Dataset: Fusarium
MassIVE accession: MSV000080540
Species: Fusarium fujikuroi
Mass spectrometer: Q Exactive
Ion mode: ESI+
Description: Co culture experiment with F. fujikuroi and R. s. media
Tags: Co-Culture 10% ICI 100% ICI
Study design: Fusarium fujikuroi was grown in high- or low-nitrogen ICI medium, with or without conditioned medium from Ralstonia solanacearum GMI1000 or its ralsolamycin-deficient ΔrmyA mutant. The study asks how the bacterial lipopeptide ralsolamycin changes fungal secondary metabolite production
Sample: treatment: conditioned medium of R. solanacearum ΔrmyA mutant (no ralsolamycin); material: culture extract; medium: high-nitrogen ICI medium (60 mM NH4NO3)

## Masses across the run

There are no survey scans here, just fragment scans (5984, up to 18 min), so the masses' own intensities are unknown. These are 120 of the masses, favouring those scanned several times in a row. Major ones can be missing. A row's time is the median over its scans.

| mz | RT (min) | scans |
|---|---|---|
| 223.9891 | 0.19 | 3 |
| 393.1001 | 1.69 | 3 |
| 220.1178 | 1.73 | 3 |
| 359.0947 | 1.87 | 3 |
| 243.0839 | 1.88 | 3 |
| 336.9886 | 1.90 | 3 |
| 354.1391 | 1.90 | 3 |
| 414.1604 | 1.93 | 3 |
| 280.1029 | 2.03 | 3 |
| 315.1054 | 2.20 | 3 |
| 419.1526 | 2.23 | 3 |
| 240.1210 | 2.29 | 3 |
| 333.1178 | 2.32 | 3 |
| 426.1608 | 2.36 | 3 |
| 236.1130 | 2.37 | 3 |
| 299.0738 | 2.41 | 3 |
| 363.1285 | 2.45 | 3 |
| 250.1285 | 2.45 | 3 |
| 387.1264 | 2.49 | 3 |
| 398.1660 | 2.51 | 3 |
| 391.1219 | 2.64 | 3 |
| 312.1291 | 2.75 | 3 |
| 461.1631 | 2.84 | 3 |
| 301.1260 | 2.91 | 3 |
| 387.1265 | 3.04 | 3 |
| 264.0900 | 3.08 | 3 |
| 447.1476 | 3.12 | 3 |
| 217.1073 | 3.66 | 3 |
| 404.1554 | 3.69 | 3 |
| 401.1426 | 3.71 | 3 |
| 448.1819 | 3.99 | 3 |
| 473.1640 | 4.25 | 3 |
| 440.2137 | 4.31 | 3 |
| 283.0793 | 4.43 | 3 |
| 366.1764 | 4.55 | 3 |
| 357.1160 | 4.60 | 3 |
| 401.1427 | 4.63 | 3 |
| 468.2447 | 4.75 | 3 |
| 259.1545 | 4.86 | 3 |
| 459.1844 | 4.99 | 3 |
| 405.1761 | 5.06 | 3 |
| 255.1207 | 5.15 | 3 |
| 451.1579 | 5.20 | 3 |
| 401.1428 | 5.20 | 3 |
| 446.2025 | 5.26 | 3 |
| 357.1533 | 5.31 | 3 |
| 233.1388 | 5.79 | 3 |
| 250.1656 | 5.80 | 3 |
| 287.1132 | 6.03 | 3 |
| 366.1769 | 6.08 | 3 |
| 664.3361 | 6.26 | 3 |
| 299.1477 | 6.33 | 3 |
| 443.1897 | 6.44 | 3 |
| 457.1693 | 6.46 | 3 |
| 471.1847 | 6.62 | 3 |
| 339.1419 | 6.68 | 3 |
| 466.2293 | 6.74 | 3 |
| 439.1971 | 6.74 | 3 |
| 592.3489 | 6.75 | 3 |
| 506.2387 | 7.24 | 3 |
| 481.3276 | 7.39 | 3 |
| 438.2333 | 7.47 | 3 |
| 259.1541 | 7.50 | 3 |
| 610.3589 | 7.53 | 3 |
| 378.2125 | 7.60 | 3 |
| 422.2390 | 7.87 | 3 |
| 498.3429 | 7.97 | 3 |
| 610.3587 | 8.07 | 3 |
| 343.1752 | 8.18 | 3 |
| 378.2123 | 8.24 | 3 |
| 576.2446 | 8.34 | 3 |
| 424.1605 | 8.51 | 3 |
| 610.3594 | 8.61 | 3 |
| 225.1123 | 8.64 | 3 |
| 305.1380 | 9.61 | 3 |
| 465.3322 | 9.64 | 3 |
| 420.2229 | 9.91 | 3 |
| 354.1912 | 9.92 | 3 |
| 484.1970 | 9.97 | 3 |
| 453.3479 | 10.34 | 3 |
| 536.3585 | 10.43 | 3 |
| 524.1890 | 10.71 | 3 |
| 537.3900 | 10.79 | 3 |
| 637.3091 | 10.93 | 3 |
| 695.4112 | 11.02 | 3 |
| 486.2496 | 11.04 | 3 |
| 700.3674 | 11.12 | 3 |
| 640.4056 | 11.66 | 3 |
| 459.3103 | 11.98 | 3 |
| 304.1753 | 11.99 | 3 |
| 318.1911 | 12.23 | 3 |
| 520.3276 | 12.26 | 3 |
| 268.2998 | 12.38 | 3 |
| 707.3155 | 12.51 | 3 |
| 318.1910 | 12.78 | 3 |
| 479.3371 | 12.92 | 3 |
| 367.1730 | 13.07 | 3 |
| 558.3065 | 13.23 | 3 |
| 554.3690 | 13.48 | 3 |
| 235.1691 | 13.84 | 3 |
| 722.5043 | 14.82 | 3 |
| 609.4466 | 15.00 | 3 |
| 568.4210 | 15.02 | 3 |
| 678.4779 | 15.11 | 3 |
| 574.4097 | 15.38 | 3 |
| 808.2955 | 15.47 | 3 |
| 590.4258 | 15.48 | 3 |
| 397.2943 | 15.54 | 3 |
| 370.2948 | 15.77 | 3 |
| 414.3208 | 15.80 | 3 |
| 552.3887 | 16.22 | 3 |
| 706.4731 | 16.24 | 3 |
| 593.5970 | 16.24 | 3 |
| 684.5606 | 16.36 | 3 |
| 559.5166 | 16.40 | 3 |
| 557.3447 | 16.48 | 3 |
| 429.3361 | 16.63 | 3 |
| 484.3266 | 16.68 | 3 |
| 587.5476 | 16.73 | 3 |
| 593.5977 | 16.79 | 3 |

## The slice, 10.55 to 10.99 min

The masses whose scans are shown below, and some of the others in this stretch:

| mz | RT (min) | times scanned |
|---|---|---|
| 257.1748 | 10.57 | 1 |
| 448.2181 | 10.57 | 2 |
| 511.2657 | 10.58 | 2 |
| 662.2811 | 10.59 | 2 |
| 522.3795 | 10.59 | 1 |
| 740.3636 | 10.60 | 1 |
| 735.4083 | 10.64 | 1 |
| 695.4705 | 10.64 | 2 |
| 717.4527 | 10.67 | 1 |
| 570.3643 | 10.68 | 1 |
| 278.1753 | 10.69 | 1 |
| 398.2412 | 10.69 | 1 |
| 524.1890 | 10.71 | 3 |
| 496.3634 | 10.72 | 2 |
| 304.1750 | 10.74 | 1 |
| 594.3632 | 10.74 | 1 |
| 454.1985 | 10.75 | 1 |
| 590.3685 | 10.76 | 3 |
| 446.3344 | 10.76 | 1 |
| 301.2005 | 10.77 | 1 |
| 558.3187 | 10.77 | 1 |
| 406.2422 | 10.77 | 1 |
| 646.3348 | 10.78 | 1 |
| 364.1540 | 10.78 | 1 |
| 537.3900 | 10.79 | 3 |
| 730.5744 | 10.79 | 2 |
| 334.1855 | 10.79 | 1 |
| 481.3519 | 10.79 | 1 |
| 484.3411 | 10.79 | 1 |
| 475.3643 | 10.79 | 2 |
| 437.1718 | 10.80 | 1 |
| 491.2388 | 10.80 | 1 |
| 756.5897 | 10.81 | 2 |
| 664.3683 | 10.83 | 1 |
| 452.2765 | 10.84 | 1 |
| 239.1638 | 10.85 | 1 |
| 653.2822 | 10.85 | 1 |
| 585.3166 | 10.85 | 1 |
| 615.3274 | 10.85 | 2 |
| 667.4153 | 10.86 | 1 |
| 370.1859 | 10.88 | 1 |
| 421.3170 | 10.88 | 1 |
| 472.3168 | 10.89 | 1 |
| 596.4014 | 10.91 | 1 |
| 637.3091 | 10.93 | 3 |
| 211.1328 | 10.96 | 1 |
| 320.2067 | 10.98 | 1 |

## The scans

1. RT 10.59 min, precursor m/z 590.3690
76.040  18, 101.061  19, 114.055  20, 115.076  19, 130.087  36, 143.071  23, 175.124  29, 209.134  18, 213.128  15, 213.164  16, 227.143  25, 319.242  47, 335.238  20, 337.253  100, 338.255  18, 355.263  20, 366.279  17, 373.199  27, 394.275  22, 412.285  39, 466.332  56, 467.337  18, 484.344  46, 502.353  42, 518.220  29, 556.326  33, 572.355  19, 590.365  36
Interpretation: C33H52NO8+; most likely C33H51NO8 as [M+H]+. No structure assigned. Class: Steroids and steroid derivatives.
Ranked candidates for C33H51NO8 [M+H]+: CC(CCC(=O)NCC(=O)O)C1CCC2C3C(=O)CC4CC(OC(=O)CCCCCC(=O)O)CCC4(C)C3CCC12C (in silico) 10%; other 90%
Assigned peaks: 76.040 C2H6NO2+; 101.061 C5H9O2+; 114.055 C5H8NO2+; 115.076 C6H11O2+; 130.087 C6H12NO2+; 209.134 C16H17+; 213.128 C15H17O+; 213.164 C16H21+; 227.143 C16H19O+; 319.242 C24H31+; 335.238 C24H31O+; 337.253 C24H33O+; 355.263 C24H35O2+; 366.279 C25H36NO+; 394.275 C26H36NO2+; 412.285 C26H38NO3+; 466.332 C30H44NO3+; 484.344 C30H46NO4+; 556.326 C32H46NO7+; 590.365 precursor

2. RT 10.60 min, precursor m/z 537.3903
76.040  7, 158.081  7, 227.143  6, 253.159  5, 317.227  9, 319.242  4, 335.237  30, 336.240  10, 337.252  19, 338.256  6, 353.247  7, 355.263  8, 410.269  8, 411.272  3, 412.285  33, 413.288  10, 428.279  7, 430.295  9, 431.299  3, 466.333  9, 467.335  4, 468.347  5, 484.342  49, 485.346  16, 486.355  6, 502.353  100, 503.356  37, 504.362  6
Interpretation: C30H53N2O6+; most likely C30H49NO6 as [M+NH4]+. No structure assigned.
Assigned peaks: 76.040 C2H6NO2+; 158.081 C7H12NO3+; 227.143 C16H19O+; 253.159 C18H21O+; 355.263 C19H35N2O4+; 412.285 C23H40O6+•; 466.333 C30H44NO3+; 484.342 C30H46NO4+; 502.353 C30H48NO5+

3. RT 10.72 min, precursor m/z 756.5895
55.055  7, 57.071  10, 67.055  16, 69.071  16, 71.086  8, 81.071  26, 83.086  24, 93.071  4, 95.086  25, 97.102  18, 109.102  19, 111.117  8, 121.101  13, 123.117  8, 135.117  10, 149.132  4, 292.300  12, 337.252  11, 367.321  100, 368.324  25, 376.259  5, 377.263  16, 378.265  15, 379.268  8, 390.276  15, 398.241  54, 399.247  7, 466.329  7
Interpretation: C43H83NO7P+; most likely C43H82NO7P as [M+H]+. No structure assigned.
Assigned peaks: 55.055 C4H7+; 57.071 C4H9+; 67.055 C5H7+; 69.071 C5H9+; 71.086 C5H11+; 81.071 C6H9+; 83.086 C6H11+; 95.086 C7H11+; 97.102 C7H13+; 109.102 C8H13+; 111.117 C8H15+; 121.101 C9H13+; 123.117 C9H15+; 135.117 C10H15+; 149.132 C11H17+; 292.300 C20H38N+; 367.321 C23H43O3+; 378.265 C22H36NO4+; 390.276 C20H41NO4P+; 466.329 C23H49NO6P+

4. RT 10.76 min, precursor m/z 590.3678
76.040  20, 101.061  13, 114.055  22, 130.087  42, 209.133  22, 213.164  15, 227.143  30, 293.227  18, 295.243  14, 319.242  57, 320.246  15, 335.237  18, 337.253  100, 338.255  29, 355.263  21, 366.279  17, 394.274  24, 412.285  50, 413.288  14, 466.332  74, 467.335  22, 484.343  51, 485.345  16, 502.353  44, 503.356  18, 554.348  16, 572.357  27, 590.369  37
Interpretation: C33H52NO8+; most likely C33H51NO8 as [M+H]+. No structure assigned.
Ranked candidates for C33H51NO8 [M+H]+: CC(CCC(=O)NCC(=O)O)C1CCC2C3C(=O)CC4CC(OC(=O)CCCCCC(=O)O)CCC4(C)C3CCC12C (in silico) 10%; other 90%
Assigned peaks: 76.040 C2H6NO2+; 101.061 C5H9O2+; 114.055 C5H8NO2+; 130.087 C6H12NO2+; 209.133 C16H17+; 213.164 C16H21+; 227.143 C16H19O+; 293.227 C22H29+; 295.243 C22H31+; 319.242 C24H31+; 335.237 C24H31O+; 337.253 C24H33O+; 355.263 C24H35O2+; 366.279 C25H36NO+; 394.274 C26H36NO2+; 412.285 C26H38NO3+; 466.332 C30H44NO3+; 484.343 C30H46NO4+; 502.353 C30H48NO5+; 554.348 C33H48NO6+; 572.357 C33H50NO7+; 590.369 precursor

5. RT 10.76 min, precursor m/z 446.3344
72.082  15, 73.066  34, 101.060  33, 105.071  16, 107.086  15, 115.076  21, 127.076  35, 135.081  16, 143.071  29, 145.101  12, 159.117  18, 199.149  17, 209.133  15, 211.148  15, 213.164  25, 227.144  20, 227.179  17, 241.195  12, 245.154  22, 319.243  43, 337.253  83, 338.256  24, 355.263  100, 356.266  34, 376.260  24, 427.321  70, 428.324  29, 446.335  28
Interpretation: Tentative composition C28H45O4+. What was isolated is the M+1 isotope of that ion.

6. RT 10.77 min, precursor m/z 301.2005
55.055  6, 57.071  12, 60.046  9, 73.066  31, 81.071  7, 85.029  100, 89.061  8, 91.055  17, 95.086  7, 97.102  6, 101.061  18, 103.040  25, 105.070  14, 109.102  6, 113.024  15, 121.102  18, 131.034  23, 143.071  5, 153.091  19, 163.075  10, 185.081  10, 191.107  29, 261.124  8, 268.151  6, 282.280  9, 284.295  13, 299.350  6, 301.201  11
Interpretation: Formula candidates: C16H29O5+, score 0.60. The first would be C16H28O5 as [M+H]+. If C16H29O5+: assigned ions: 185.081 C9H13O4+, 163.075 C10H11O2+, 153.091 C9H13O2+, 131.034 C5H7O4+, 121.102 C9H13+, 113.024 C5H5O3+, 109.102 C8H13+, 105.070 C8H9+, 103.040 C4H7O3+, 101.061 C5H9O2+, 97.102 C7H13+, 95.086 C7H11+, 91.055 C7H7+, 89.061 C4H9O2+, 85.029 C4H5O2+, 81.071 C6H9+, 73.066 C4H9O+, 57.071 C4H9+, 55.055 C4H7+. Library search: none.

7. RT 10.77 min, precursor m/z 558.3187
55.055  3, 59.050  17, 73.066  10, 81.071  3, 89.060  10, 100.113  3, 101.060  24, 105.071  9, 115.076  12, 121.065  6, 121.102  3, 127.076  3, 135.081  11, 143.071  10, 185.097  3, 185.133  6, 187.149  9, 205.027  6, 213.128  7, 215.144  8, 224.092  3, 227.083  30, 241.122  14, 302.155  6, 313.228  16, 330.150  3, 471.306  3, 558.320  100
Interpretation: Elutes with scan 2, and the two masses fit one molecule, C30H49NO6, as [M+NH4]+ there and [M+K]+ here. That would make the ion C30H49KNO6+.
Assigned peaks: 55.055 C4H7+; 59.050 C3H7O+; 73.066 C4H9O+; 81.071 C6H9+; 100.113 C6H14N+; 101.060 C5H9O2+; 105.071 C8H9+; 115.076 C6H11O2+; 121.065 C8H9O+; 121.102 C9H13+; 127.076 C7H11O2+; 135.081 C9H11O+; 185.097 C13H13O+; 185.133 C14H17+; 187.149 C14H19+; 205.027 C9H10KO3+; 213.128 C15H17O+; 215.144 C15H19O+; 224.092 C11H14NO4+; 227.083 C13H16KO+; 330.150 C17H25KNO3+; 558.320 precursor

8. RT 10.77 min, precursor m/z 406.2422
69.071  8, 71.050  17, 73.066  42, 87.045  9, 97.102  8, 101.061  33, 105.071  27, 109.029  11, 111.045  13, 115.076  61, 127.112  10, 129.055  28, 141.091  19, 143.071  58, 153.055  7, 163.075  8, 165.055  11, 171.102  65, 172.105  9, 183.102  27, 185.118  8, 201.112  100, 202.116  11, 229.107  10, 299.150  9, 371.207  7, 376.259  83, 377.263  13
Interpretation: Small ions: 105.071 C8H9+, 101.061 C5H9O2+, 97.102 C7H13+, 87.045 C4H7O2+, 73.066 C4H9O+, 71.050 C4H7O+, 69.071 C5H9+. Formula: undetermined. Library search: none.

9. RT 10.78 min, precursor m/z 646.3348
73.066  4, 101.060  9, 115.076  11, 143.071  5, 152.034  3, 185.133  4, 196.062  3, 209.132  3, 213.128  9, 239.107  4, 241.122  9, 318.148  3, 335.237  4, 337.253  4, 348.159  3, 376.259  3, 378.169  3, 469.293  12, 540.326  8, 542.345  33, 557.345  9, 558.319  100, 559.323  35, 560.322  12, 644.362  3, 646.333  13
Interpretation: Tentative composition C33H53KNO9+. Another ion of the same compound would help confirm this.

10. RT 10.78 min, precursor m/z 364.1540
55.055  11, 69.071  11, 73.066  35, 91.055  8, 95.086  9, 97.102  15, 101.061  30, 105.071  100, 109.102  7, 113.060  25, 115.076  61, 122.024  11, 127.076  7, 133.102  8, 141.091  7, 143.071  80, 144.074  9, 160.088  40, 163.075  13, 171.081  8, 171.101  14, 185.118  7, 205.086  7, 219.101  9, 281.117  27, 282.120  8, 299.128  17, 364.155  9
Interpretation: Composition C22H22NO4+; not identified further. A better scan would help confirm this.
Assigned peaks: 55.055 C4H7+; 69.071 C5H9+; 73.066 C4H9O+; 91.055 C7H7+; 95.086 C7H11+; 97.102 C7H13+; 101.061 C5H9O2+; 105.071 C8H9+; 109.102 C8H13+; 113.060 C6H9O2+; 115.076 C6H11O2+; 122.024 C6H4NO2+; 127.076 C7H11O2+; 133.102 C10H13+; 141.091 C8H13O2+; 160.088 C11H12O+•; 163.075 C10H11O2+; 171.081 C12H11O+; 171.101 C9H15O3+; 205.086 C12H13O3+; 219.101 C13H15O3+; 281.117 C18H17O3+; 299.128 C18H19O4+; 364.155 precursor

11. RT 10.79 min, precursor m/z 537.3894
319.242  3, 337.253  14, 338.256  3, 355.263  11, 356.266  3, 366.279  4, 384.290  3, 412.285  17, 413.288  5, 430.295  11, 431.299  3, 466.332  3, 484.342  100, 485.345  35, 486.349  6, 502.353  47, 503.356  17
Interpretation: C30H53N2O6+; most likely C30H49NO6 as [M+NH4]+. No structure assigned.
Assigned peaks: 412.285 C23H40O6+•; 484.342 C30H46NO4+; 502.353 C30H48NO5+

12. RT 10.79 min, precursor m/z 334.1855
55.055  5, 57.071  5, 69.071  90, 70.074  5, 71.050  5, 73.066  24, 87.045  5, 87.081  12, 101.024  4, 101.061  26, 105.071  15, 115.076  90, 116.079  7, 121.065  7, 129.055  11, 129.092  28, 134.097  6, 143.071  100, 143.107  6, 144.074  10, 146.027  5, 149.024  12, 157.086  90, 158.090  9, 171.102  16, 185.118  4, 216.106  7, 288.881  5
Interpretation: C15H28NO7+; most likely C15H24O7 as [M+NH4]+. No structure assigned.
Assigned peaks: 55.055 C4H7+; 57.071 C4H9+; 69.071 C5H9+; 71.050 C4H7O+; 73.066 C4H9O+; 87.045 C4H7O2+; 87.081 C5H11O+; 101.024 C4H5O3+; 101.061 C5H9O2+; 105.071 C8H9+; 115.076 C6H11O2+; 121.065 C8H9O+; 129.055 C6H9O3+; 129.092 C7H13O2+; 143.107 C8H15O2+; 149.024 C8H5O3+; 157.086 C8H13O3+; 171.102 C9H15O3+; 185.118 C10H17O3+

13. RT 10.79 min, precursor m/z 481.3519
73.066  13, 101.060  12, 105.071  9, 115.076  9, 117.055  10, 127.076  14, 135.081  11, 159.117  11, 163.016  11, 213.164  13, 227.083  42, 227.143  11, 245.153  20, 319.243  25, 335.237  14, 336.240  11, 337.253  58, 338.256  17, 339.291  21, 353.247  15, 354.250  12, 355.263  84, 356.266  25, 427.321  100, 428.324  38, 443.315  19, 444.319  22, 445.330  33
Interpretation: C28H49O6+; most likely C28H48O6 as [M+H]+. No structure assigned.

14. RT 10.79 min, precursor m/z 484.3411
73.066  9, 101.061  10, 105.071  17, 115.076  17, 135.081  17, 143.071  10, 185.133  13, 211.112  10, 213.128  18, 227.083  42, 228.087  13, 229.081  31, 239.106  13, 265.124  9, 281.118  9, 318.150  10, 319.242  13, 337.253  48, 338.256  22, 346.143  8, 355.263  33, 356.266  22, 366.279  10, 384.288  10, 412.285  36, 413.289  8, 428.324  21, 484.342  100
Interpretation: Tentative composition C30H46NO4+. Another ion of the same compound would help confirm this.
Assigned peaks: 73.066 C4H9O+; 101.061 C5H9O2+; 105.071 C8H9+; 115.076 C6H11O2+; 135.081 C9H11O+; 185.133 C14H17+; 211.112 C15H15O+; 213.128 C15H17O+; 239.106 C16H15O2+; 265.124 C18H17O2+; 319.242 C24H31+; 337.253 C24H33O+; 355.263 C24H35O2+; 366.279 C25H36NO+; 412.285 C26H38NO3+; 484.342 precursor

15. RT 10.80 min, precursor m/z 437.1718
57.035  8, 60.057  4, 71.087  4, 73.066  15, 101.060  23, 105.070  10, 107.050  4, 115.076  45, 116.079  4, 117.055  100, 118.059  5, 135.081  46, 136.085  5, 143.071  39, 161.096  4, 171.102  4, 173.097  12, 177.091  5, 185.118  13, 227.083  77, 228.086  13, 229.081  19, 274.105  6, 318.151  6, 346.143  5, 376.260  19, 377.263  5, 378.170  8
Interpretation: C23H30ClO6+; most likely C23H29ClO6 as [M+H]+. No structure assigned.
Ranked candidates for C23H29ClO6 [M+H]+: CC(=O)OC(CO)COc1ccc(C(C)(C)c2ccc(OCC(O)CCl)cc2)cc1 9%; CC(=O)OCC(O)COc1ccc(C(C)(C)c2ccc(OCC(O)CCl)cc2)cc1 (in silico) 7%; other 84%
Assigned peaks: 57.035 C3H5O+; 73.066 C4H9O+; 101.060 C5H9O2+; 105.070 C8H9+; 107.050 C7H7O+; 115.076 C6H11O2+; 117.055 C5H9O3+; 135.081 C9H11O+; 171.102 C9H15O3+; 173.097 C12H13O+; 177.091 C11H13O2+; 185.118 C10H17O3+; 227.083 C12H16ClO2+

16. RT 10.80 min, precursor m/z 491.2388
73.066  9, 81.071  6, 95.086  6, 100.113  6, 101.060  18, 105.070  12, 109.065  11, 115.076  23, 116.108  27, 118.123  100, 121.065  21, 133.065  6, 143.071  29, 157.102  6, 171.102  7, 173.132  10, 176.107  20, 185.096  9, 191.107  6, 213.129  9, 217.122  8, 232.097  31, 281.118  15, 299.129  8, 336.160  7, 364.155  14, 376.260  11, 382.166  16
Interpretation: Tentative composition C25H35N2O8+.
Assigned peaks: 73.066 C4H9O+; 81.071 C6H9+; 95.086 C7H11+; 100.113 C6H14N+; 101.060 C5H9O2+; 105.070 C8H9+; 109.065 C7H9O+; 115.076 C6H11O2+; 116.108 C6H14NO+; 118.123 C6H16NO+; 121.065 C8H9O+; 133.065 C9H9O+; 157.102 C12H13+; 171.102 C9H15O3+; 173.132 C13H17+; 176.107 C11H14NO+; 185.096 C13H13O+; 191.107 C12H15O2+; 213.129 C15H17O+; 217.122 C14H17O2+; 232.097 C13H14NO3+; 281.118 C18H17O3+; 299.129 C18H19O4+; 364.155 C22H22NO4+; 382.166 C22H24NO5+

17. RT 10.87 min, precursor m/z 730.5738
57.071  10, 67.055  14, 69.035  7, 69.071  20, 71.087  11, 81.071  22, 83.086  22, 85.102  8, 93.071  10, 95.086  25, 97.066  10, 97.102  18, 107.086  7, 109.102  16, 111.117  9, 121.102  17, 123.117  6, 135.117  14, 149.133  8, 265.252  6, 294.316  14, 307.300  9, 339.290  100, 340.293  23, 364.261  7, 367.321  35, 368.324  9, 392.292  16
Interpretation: Composition C41H81NO7P+; not identified further.
Assigned peaks: 57.071 C4H9+; 67.055 C5H7+; 69.035 C4H5O+; 69.071 C5H9+; 71.087 C5H11+; 81.071 C6H9+; 83.086 C6H11+; 85.102 C6H13+; 93.071 C7H9+; 95.086 C7H11+; 97.066 C6H9O+; 97.102 C7H13+; 107.086 C8H11+; 109.102 C8H13+; 111.117 C8H15+; 121.102 C9H13+; 123.117 C9H15+; 135.117 C10H15+; 149.133 C11H17+; 265.252 C18H33O+; 294.316 C20H40N+; 307.300 C21H39O+; 339.290 C21H39O3+; 364.261 C18H39NO4P+; 367.321 C23H43O3+; 392.292 C20H43NO4P+

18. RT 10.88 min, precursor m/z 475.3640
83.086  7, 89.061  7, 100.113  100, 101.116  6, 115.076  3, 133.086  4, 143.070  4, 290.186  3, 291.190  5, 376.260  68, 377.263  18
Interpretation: Small ions: 100.113 C6H14N+, 89.061 C4H9O2+, 83.086 C6H11+. Formula candidates: C27H47N4O3+, score 0.13. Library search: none.

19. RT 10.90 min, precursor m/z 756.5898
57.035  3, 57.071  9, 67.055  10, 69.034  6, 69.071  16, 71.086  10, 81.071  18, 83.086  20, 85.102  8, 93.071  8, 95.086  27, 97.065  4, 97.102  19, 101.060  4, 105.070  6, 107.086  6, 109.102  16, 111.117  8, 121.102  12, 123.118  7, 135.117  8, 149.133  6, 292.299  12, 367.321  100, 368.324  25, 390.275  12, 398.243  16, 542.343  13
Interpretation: C43H83NO7P+; most likely C43H82NO7P as [M+H]+. No structure assigned.
Assigned peaks: 57.071 C4H9+; 67.055 C5H7+; 69.034 C4H5O+; 69.071 C5H9+; 71.086 C5H11+; 81.071 C6H9+; 83.086 C6H11+; 85.102 C6H13+; 93.071 C7H9+; 95.086 C7H11+; 97.102 C7H13+; 105.070 C8H9+; 107.086 C8H11+; 109.102 C8H13+; 111.117 C8H15+; 121.102 C9H13+; 123.118 C9H15+; 135.117 C10H15+; 149.133 C11H17+; 292.299 C20H38N+; 367.321 C23H43O3+

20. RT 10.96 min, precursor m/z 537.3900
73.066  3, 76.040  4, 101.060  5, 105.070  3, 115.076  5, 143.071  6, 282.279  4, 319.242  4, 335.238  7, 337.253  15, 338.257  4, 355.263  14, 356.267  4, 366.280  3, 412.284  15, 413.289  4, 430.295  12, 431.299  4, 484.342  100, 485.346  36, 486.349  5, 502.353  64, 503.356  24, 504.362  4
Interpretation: C30H53N2O6+; most likely C30H49NO6 as [M+NH4]+. No structure assigned.
Assigned peaks: 76.040 C2H6NO2+; 101.060 C5H9O2+; 115.076 C6H11O2+; 412.284 C23H40O6+•; 484.342 C30H46NO4+; 502.353 C30H48NO5+

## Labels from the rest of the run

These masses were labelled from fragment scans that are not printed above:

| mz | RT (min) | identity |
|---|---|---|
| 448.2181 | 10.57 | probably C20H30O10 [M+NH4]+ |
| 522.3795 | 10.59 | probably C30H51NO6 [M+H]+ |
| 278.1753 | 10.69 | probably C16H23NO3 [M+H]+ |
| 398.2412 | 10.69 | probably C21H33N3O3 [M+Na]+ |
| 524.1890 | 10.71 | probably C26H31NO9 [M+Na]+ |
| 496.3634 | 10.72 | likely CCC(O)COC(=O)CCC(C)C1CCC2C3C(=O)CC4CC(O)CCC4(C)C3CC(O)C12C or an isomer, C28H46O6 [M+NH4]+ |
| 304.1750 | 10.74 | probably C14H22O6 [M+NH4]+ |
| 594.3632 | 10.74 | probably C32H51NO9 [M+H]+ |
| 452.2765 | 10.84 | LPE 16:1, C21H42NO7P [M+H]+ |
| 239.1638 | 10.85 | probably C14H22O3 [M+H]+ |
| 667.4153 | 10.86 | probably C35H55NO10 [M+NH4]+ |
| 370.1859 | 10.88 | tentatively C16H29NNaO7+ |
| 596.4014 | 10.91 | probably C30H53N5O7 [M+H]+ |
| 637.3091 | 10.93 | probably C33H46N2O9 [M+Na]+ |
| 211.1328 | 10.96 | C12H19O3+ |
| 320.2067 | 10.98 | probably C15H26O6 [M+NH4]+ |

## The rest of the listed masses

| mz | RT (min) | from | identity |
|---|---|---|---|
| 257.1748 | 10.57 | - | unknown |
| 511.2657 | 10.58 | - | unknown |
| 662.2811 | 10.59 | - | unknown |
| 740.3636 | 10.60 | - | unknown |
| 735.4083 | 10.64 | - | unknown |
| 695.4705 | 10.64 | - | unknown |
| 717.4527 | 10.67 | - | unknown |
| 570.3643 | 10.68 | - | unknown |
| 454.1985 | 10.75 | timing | probably [M+NH4]+ of the molecule that gives 437.1718 (C23H29ClO6) |
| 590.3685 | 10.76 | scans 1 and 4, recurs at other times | probably C33H51NO8 [M+H]+ (perhaps background, or a peak's tail) |
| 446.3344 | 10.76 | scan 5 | perhaps an isotope peak of C28H45O4+ |
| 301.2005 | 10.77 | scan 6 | unknown |
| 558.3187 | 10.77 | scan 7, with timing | probably [M+K]+ of the molecule that gives 537.3900 (C30H49NO6) |
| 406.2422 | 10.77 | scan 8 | unknown |
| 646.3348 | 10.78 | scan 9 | tentatively C33H53KNO9+ |
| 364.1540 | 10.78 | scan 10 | probably C22H22NO4+ |
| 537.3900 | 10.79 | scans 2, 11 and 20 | probably C30H49NO6 [M+NH4]+ |
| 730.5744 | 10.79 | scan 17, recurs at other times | C41H81NO7P+ (perhaps background, or a peak's tail) |
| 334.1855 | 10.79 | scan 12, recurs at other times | probably C15H24O7 [M+NH4]+ (perhaps background, or a peak's tail) |
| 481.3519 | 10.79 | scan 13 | probably C28H48O6 [M+H]+ |
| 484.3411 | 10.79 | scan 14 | tentatively C30H46NO4+ |
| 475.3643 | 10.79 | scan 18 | unknown |
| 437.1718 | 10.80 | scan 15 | probably C23H29ClO6 [M+H]+ |
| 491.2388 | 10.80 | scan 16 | tentatively C25H35N2O8+ |
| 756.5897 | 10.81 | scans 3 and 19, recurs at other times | probably C43H82NO7P [M+H]+ (perhaps background, or a peak's tail) |
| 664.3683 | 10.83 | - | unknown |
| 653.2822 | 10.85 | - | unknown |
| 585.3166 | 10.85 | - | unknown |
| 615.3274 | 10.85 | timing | probably [M+H]+ of the molecule that gives 637.3091 (C33H46N2O9) |
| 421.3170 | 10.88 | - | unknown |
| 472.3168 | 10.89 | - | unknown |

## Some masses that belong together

- At 10.79 min, 2 masses probably come from one molecule, C30H49NO6: 537.3900 [M+NH4]+ and 558.3187 [M+K]+.
- At 10.80 min, 2 masses probably come from one molecule, C23H29ClO6: 437.1718 [M+H]+ and 454.1985 [M+NH4]+.
- At 10.93 min, 2 masses probably come from one molecule, C33H46N2O9: 637.3091 [M+Na]+ and 615.3274 [M+H]+.